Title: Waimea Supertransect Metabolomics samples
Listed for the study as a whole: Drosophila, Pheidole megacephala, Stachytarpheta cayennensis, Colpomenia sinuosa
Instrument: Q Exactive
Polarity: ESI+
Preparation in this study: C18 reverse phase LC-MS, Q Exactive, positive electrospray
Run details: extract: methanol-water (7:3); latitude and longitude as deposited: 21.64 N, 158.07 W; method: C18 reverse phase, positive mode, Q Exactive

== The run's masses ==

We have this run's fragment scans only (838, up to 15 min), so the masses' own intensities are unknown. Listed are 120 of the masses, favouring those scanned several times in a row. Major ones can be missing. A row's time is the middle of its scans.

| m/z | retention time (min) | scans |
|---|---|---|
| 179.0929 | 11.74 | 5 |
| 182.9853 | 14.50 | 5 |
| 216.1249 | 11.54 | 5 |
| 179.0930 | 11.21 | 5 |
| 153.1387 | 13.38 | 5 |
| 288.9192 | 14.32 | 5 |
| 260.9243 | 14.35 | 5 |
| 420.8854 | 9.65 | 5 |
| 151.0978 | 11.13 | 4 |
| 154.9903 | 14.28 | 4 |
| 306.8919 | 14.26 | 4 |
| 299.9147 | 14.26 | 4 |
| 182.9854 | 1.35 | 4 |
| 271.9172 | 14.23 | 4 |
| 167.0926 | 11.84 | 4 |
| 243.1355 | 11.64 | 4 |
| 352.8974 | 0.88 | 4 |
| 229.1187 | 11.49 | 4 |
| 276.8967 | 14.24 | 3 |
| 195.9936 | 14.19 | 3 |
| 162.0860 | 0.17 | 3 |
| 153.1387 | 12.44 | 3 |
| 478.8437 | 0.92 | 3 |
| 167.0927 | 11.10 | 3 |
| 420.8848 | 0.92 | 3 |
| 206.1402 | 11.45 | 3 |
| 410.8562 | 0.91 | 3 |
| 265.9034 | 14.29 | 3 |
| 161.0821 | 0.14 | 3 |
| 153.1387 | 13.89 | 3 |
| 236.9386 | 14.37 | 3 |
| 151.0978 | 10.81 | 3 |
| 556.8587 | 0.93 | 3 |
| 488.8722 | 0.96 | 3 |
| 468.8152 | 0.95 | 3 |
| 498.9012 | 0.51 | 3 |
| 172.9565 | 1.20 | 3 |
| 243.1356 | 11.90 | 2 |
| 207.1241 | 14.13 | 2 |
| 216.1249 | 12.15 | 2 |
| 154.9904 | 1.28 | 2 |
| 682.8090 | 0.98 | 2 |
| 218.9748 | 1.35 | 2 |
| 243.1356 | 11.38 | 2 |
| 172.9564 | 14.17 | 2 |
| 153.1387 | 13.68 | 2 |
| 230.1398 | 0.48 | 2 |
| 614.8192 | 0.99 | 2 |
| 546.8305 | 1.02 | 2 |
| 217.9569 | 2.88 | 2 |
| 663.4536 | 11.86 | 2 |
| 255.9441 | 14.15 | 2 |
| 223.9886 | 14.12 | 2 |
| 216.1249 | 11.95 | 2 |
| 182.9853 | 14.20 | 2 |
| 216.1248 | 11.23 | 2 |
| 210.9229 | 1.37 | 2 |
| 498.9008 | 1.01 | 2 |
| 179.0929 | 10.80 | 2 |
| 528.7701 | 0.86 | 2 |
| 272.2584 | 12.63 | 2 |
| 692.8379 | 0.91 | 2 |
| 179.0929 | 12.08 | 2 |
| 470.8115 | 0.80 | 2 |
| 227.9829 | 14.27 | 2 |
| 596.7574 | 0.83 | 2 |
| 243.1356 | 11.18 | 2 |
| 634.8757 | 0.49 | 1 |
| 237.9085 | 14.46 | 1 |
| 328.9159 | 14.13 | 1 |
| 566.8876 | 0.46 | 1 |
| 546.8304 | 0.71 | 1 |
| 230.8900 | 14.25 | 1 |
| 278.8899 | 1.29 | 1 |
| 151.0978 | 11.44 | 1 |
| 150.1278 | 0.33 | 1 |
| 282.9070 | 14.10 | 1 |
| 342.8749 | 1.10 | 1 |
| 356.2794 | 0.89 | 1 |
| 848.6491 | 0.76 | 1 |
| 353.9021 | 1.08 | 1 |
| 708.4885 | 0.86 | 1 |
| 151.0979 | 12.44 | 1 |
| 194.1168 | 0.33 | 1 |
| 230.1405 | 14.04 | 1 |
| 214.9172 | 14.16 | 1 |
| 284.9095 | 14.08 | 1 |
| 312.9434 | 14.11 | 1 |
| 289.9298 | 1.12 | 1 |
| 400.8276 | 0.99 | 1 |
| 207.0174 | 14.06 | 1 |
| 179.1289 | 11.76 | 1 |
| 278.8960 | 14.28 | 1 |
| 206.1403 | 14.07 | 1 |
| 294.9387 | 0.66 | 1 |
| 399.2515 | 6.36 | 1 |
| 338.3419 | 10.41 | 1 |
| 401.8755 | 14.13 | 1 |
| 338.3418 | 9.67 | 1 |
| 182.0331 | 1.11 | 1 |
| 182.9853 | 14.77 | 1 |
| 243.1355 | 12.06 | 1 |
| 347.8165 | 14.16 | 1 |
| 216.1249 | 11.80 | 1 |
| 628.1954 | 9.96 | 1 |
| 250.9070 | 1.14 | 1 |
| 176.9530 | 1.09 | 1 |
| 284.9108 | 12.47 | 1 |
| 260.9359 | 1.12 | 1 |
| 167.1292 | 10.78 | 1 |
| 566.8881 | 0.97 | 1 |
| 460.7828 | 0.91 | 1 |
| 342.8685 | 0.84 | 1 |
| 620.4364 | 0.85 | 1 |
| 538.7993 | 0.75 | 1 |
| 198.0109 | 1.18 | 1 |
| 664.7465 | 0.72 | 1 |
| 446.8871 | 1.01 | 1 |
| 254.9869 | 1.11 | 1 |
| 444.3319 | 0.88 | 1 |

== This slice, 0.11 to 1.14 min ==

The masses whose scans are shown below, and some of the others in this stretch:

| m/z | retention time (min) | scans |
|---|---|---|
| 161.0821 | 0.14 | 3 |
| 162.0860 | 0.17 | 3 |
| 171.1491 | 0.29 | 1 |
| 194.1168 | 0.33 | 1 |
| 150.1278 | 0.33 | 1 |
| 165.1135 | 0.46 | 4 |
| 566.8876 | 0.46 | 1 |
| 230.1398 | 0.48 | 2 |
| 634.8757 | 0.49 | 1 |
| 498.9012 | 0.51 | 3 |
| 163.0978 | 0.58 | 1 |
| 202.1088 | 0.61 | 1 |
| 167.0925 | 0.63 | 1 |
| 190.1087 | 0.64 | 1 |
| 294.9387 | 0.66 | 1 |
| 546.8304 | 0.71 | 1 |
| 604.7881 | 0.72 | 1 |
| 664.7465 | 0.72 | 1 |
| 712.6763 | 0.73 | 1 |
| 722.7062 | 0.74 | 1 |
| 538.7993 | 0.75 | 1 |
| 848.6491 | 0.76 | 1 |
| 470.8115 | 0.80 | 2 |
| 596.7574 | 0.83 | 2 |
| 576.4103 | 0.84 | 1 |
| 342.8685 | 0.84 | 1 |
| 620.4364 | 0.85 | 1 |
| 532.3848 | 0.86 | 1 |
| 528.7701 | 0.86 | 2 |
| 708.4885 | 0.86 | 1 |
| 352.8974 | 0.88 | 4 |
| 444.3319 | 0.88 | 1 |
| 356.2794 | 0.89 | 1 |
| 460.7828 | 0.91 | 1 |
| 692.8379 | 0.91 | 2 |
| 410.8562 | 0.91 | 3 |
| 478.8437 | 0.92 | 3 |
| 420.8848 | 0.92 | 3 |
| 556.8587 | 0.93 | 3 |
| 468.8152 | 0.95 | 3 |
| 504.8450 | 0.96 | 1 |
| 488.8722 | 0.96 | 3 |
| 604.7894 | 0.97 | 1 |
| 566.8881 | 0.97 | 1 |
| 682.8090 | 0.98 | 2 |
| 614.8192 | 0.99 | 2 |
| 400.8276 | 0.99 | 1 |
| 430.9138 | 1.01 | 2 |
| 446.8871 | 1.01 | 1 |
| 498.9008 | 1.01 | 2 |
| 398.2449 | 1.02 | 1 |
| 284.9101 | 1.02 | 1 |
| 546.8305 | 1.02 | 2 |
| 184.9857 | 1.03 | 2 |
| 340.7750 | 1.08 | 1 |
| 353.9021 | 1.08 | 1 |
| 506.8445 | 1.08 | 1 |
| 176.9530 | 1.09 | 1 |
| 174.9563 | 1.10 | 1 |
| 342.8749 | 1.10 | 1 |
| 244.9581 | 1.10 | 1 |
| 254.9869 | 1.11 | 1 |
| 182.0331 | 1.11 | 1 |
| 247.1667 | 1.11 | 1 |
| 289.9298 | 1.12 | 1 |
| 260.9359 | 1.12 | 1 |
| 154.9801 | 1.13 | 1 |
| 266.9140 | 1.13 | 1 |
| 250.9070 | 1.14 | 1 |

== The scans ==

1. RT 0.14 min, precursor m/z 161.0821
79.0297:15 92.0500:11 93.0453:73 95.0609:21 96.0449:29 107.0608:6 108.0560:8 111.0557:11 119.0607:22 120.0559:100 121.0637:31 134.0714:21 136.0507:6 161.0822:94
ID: The ion is C8H9N4+. Confidence 1.00.
Peak formulas, by exact mass: 79.0297 C4H3N2+ loss of C4H6N2; 92.0500 C6H6N+ loss of C2H3N3; 93.0453 C5H5N2+ loss of C3H4N2; 95.0609 C5H7N2+ loss of C3H2N2; 107.0608 C6H7N2+ loss of C2H2N2; 108.0560 C5H6N3+ loss of C3H3N; 119.0607 C7H7N2+ loss of CH2N2; 120.0559 C6H6N3+ loss of C2H3N; 121.0637 C6H7N3+•; 134.0714 C7H8N3+ loss of HCN; 161.0822 C8H9N4+ precursor

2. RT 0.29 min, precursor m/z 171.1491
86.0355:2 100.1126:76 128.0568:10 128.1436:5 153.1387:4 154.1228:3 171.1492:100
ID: Likely formula C9H18N2O ([M+H]+, ion C9H19N2O+). Confidence 0.95.
Structure candidates for C9H18N2O [M+H]+, most likely first: 2-amino-N-cyclohexylpropanamide, CC(N)C(=O)NC1CCCCC1, p=0.28; other, p=0.72
Peak formulas, by exact mass: 100.1126 C6H14N+ loss of C3H5NO; 128.1436 C8H18N+ loss of HNCO; 153.1387 C9H17N2+ loss of H2O; 154.1228 C9H16NO+ loss of NH3; 171.1492 C9H19N2O+ precursor

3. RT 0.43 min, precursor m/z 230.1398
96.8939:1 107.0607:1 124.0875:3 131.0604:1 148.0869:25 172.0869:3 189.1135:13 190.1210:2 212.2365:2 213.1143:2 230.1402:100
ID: The ion is C12H16N5+. Confidence 1.00. Class: Diazines.
Peak formulas, by exact mass: 107.0607 C6H7N2+; 124.0875 C6H10N3+; 148.0869 C8H10N3+ loss of C4H6N2; 172.0869 C10H10N3+ loss of C2H6N2; 189.1135 C10H13N4+ loss of C2H3N; 213.1143 C12H13N4+ loss of NH3; 230.1402 C12H16N5+ precursor

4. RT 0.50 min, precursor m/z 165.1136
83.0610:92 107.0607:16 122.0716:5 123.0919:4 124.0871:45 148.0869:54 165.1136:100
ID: The ion is C8H13N4+. Confidence 1.00.
Peak formulas, by exact mass: 83.0610 C4H7N2+ loss of C4H6N2; 107.0607 C6H7N2+ loss of C2H6N2; 122.0716 C6H8N3+ loss of C2H5N; 123.0919 C7H11N2+ loss of CH2N2; 124.0871 C6H10N3+ loss of C2H3N; 148.0869 C8H10N3+ loss of NH3; 165.1136 C8H13N4+ precursor

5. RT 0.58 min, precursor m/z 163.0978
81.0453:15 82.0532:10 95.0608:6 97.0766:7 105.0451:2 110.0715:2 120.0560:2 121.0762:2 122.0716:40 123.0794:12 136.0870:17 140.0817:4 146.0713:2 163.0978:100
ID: The ion is C8H11N4+. Confidence 1.00.
Peak formulas, by exact mass: 81.0453 C4H5N2+ loss of C4H6N2; 95.0608 C5H7N2+ loss of C3H4N2; 97.0766 C5H9N2+ loss of C3H2N2; 110.0715 C5H8N3+ loss of C3H3N; 120.0560 C6H6N3+ loss of C2H5N; 121.0762 C7H9N2+ loss of CH2N2; 122.0716 C6H8N3+ loss of C2H3N; 123.0794 C6H9N3+•; 136.0870 C7H10N3+ loss of HCN; 146.0713 C8H8N3+ loss of NH3; 163.0978 C8H11N4+ precursor

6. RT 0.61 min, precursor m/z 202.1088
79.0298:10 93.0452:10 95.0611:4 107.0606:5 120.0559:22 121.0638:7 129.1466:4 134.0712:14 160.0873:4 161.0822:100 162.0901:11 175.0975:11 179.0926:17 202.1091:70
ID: The ion is C10H12N5+. Confidence 0.99.
Peak formulas, by exact mass: 79.0298 C4H3N2+; 93.0452 C5H5N2+; 107.0606 C6H7N2+ loss of C4H5N3; 120.0559 C6H6N3+ loss of C4H6N2; 134.0712 C7H8N3+ loss of C3H4N2; 161.0822 C8H9N4+ loss of C2H3N; 162.0901 C8H10N4+•; 202.1091 C10H12N5+ precursor

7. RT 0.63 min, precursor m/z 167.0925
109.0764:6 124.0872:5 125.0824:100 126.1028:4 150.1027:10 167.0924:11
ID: Likely formula C7H10N4O ([M+H]+, ion C7H11N4O+). Confidence 0.94.
Structure candidates for C7H10N4O [M+H]+, most likely first: CC(=O)Nc1nc(C)nc(C)n1 (in silico), p=0.06; CC(=O)Nc1nnc(C)c(C)n1 (in silico), p=0.05; N-[6-(methylamino)pyrimidin-4-yl]acetamide, CNc1cc(NC(C)=O)ncn1, p=0.04; other, p=0.85
Peak formulas, by exact mass: 109.0764 C6H9N2+ loss of CH2N2O; 124.0872 C6H10N3+ loss of HNCO; 125.0824 C5H9N4+ loss of C2H2O; 167.0924 C7H11N4O+ precursor

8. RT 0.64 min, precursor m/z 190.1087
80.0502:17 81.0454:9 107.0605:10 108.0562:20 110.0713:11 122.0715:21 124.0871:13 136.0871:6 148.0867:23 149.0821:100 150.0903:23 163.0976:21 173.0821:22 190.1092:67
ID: The ion is C9H12N5+. Confidence 0.99.
Peak formulas, by exact mass: 80.0502 C5H6N+; 81.0454 C4H5N2+; 107.0605 C6H7N2+ loss of C3H5N3; 108.0562 C5H6N3+ loss of C4H6N2; 110.0713 C5H8N3+ loss of C4H4N2; 122.0715 C6H8N3+ loss of C3H4N2; 124.0871 C6H10N3+ loss of C3H2N2; 136.0871 C7H10N3+ loss of C2H2N2; 148.0867 C8H10N3+ loss of CH2N2; 149.0821 C7H9N4+ loss of C2H3N; 150.0903 C7H10N4+•; 163.0976 C8H11N4+ loss of HCN; 173.0821 C9H9N4+ loss of NH3; 190.1092 C9H12N5+ precursor

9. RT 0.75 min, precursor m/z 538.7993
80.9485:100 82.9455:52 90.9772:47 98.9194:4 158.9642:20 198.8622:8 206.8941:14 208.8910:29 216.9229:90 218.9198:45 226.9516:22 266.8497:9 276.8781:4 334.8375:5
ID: Likely inorganic or metal-containing ion. Confidence 0.80.

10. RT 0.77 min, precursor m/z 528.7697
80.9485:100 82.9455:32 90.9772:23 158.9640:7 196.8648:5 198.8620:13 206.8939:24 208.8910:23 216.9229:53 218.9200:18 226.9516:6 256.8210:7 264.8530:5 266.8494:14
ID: Likely inorganic or metal-containing ion. Confidence 0.80.

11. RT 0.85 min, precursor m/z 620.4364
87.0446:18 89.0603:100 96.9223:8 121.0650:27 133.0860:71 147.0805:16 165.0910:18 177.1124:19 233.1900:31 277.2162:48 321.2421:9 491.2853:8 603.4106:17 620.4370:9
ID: Likely formula C32H58O10 ([M+NH4]+, ion C32H62NO10+). Confidence 0.98.
Structure candidates for C32H58O10 [M+NH4]+, most likely first: Igepal CA, CC(C)(C)CC(C)(C)c1ccc(OCCOCCOCCOCCOCCOCCOCCOCCOCCO)cc1, p=0.48; CCCCCCCCc1ccc(OCCOCCOCCOCCOCCOCCOCCOCCOCCO)cc1, p=0.10; other, p=0.42
Peak formulas, by exact mass: 87.0446 C4H7O2+; 89.0603 C4H9O2+; 121.0650 C8H9O+; 133.0860 C6H13O3+; 147.0805 C10H11O+; 165.0910 C10H13O2+; 177.1124 C8H17O4+; 233.1900 C16H25O+; 620.4370 C32H62NO10+ precursor

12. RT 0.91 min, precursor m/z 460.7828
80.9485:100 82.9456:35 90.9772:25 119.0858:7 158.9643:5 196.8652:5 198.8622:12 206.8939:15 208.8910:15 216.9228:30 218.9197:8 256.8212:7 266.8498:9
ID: Likely inorganic or metal-containing ion. Confidence 0.80.

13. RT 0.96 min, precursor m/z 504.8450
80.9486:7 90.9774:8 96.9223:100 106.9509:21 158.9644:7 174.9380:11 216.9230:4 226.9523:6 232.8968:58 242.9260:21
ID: Likely inorganic or metal-containing ion. Confidence 0.80.

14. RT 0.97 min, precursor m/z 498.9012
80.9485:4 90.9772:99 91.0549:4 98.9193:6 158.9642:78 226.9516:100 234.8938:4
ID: Likely salt cluster ion. Confidence 0.96.

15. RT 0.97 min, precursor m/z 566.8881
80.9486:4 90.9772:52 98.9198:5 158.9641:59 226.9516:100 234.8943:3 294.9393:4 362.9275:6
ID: Likely salt cluster ion. Confidence 0.80.

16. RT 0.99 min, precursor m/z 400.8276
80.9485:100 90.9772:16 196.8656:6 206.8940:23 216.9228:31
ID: Likely inorganic or metal-containing ion. Confidence 0.80.

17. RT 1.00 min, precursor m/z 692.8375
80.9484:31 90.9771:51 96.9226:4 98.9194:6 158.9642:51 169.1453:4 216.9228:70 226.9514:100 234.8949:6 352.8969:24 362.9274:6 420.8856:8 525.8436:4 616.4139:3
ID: Likely inorganic or metal-containing ion. Confidence 0.80.

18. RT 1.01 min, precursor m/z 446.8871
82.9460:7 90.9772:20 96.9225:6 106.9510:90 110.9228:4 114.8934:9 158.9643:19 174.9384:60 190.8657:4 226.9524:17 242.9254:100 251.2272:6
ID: Likely inorganic or metal-containing ion. Confidence 0.80.

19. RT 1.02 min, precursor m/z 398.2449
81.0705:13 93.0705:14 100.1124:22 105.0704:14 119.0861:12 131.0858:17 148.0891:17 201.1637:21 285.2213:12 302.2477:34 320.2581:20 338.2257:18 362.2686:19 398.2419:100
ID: Precursor loses HCl to 362.2686, C2H4O2 to 338.2257. Small ions: 131.0858 C10H11+, 119.0861 C9H11+, 105.0704 C8H9+, 100.1124 C6H14N+, 93.0705 C7H9+, 81.0705 C6H9+.

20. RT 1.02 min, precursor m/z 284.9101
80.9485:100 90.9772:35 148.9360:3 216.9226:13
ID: Likely inorganic or metal-containing ion. Confidence 0.80.

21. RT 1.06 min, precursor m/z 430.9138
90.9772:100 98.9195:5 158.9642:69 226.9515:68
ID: Likely salt cluster ion. Confidence 0.84.

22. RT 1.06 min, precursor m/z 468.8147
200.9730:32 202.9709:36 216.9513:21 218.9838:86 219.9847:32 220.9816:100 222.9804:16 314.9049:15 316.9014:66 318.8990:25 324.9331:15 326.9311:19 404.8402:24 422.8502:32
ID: Likely inorganic or metal-containing ion. Confidence 0.65.

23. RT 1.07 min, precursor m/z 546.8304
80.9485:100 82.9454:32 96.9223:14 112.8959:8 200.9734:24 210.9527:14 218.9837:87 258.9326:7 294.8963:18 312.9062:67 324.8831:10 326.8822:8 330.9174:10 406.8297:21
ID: Likely inorganic or metal-containing ion. Confidence 0.65.

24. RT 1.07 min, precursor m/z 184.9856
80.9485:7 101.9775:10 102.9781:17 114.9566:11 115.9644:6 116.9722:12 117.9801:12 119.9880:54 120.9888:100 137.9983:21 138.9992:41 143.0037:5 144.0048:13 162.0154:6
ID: Likely inorganic or metal-containing ion. Confidence 0.80.

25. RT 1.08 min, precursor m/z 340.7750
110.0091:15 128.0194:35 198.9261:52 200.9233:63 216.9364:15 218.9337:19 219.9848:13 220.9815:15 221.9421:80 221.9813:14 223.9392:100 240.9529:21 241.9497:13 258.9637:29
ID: Likely inorganic or metal-containing ion. Confidence 0.65.

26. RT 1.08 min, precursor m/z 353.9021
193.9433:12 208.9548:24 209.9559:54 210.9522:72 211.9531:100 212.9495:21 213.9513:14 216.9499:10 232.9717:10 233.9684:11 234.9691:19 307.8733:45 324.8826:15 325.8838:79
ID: Likely inorganic or metal-containing ion. Confidence 0.65.

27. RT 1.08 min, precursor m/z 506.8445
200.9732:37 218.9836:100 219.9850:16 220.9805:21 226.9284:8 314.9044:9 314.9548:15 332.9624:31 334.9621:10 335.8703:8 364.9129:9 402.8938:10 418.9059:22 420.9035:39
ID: Likely inorganic or metal-containing ion. Confidence 0.65.

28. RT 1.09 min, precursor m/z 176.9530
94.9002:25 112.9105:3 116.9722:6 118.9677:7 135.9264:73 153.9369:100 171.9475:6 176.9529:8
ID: Likely inorganic or metal-containing ion. Confidence 0.80.

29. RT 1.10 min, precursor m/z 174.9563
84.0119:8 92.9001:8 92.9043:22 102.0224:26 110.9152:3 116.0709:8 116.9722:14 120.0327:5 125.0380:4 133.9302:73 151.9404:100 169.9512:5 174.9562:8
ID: Likely inorganic or metal-containing ion. Confidence 0.80.

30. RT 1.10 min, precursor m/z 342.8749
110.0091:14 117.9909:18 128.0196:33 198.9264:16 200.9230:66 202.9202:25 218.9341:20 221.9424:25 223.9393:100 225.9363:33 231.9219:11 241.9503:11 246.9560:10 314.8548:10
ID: Likely inorganic or metal-containing ion. Confidence 0.65.

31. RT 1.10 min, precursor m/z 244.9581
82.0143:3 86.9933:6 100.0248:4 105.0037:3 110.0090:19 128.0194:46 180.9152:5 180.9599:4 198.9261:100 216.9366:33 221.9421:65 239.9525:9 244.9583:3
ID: Likely inorganic or metal-containing ion. Confidence 0.80.

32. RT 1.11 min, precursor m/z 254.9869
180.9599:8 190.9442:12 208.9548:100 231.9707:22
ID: Likely inorganic or metal-containing ion. Confidence 0.80.

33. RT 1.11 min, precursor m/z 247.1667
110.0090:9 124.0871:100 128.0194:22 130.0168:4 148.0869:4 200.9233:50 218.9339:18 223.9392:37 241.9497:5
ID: The ion is C12H19N6+. This ion alone may not settle the call. Some main peaks are unassigned, so the spectrum may be mixed.

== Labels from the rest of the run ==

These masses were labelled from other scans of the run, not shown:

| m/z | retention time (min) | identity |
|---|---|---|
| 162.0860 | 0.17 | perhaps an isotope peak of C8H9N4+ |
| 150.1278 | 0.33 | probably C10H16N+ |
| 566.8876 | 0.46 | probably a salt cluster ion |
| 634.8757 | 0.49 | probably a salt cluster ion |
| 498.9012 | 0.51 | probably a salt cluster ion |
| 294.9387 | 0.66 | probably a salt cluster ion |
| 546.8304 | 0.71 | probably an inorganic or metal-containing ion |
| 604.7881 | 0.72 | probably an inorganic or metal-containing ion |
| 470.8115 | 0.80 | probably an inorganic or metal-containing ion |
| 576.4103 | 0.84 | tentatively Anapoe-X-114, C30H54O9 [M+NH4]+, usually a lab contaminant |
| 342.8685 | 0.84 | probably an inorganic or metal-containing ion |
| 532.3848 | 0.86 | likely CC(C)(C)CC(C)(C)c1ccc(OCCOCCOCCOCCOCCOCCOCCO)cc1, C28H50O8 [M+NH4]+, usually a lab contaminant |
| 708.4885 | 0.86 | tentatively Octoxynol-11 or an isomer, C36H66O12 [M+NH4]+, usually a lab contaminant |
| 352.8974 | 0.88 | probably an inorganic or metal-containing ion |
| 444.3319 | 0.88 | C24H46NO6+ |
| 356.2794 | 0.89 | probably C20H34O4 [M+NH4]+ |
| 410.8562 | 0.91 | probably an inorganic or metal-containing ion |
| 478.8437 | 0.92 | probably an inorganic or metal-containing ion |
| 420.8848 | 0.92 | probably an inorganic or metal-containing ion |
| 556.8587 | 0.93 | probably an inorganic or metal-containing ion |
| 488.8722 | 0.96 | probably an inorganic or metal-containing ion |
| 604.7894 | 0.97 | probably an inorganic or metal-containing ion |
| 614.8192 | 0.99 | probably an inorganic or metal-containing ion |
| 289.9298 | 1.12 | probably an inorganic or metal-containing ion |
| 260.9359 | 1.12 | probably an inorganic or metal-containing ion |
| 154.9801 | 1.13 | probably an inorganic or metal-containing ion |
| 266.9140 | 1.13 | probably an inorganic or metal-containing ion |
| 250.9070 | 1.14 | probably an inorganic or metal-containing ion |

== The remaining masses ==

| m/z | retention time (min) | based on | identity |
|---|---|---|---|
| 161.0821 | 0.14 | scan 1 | C8H9N4+ |
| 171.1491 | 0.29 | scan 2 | probably C9H18N2O [M+H]+ |
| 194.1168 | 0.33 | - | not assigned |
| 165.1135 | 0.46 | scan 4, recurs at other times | C8H13N4+ (perhaps background, or a peak's tail) |
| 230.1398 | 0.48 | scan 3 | C12H16N5+ |
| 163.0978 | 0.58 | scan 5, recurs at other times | C8H11N4+ (perhaps background, or a peak's tail) |
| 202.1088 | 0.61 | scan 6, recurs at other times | C10H12N5+ (perhaps background, or a peak's tail) |
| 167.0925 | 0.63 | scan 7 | probably C7H10N4O [M+H]+ |
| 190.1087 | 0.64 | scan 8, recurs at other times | C9H12N5+ (perhaps background, or a peak's tail) |
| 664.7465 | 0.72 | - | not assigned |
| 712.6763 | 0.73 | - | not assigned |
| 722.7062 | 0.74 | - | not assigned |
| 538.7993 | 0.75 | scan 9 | probably an inorganic or metal-containing ion |
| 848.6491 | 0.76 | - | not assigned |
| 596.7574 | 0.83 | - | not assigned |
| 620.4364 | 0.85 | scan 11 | probably C32H58O10 [M+NH4]+ |
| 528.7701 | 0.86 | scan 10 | probably an inorganic or metal-containing ion |
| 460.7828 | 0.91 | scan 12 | probably an inorganic or metal-containing ion |
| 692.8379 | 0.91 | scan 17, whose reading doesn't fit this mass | not assigned |
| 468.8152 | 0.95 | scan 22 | probably an inorganic or metal-containing ion |
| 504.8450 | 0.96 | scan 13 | probably an inorganic or metal-containing ion |
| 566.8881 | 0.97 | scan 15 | probably a salt cluster ion |
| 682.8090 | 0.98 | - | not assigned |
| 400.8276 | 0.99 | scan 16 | probably an inorganic or metal-containing ion |
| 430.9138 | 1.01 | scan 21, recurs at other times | probably a salt cluster ion (perhaps background, or a peak's tail) |
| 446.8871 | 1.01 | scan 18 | probably an inorganic or metal-containing ion |
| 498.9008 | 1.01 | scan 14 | probably a salt cluster ion |
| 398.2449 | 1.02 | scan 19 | not assigned |
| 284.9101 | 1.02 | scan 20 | probably an inorganic or metal-containing ion |
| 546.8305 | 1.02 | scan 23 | probably an inorganic or metal-containing ion |
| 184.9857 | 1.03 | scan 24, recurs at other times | probably an inorganic or metal-containing ion (perhaps background, or a peak's tail) |
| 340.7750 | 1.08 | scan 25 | probably an inorganic or metal-containing ion |
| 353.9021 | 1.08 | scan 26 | probably an inorganic or metal-containing ion |
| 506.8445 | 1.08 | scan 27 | probably an inorganic or metal-containing ion |
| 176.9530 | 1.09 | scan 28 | probably an inorganic or metal-containing ion |
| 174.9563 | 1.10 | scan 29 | probably an inorganic or metal-containing ion |
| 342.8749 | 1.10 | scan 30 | probably an inorganic or metal-containing ion |
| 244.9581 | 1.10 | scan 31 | probably an inorganic or metal-containing ion |
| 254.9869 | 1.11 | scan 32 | probably an inorganic or metal-containing ion |
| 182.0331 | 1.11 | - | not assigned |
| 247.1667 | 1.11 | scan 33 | probably C12H19N6+ (the spectrum may be mixed) |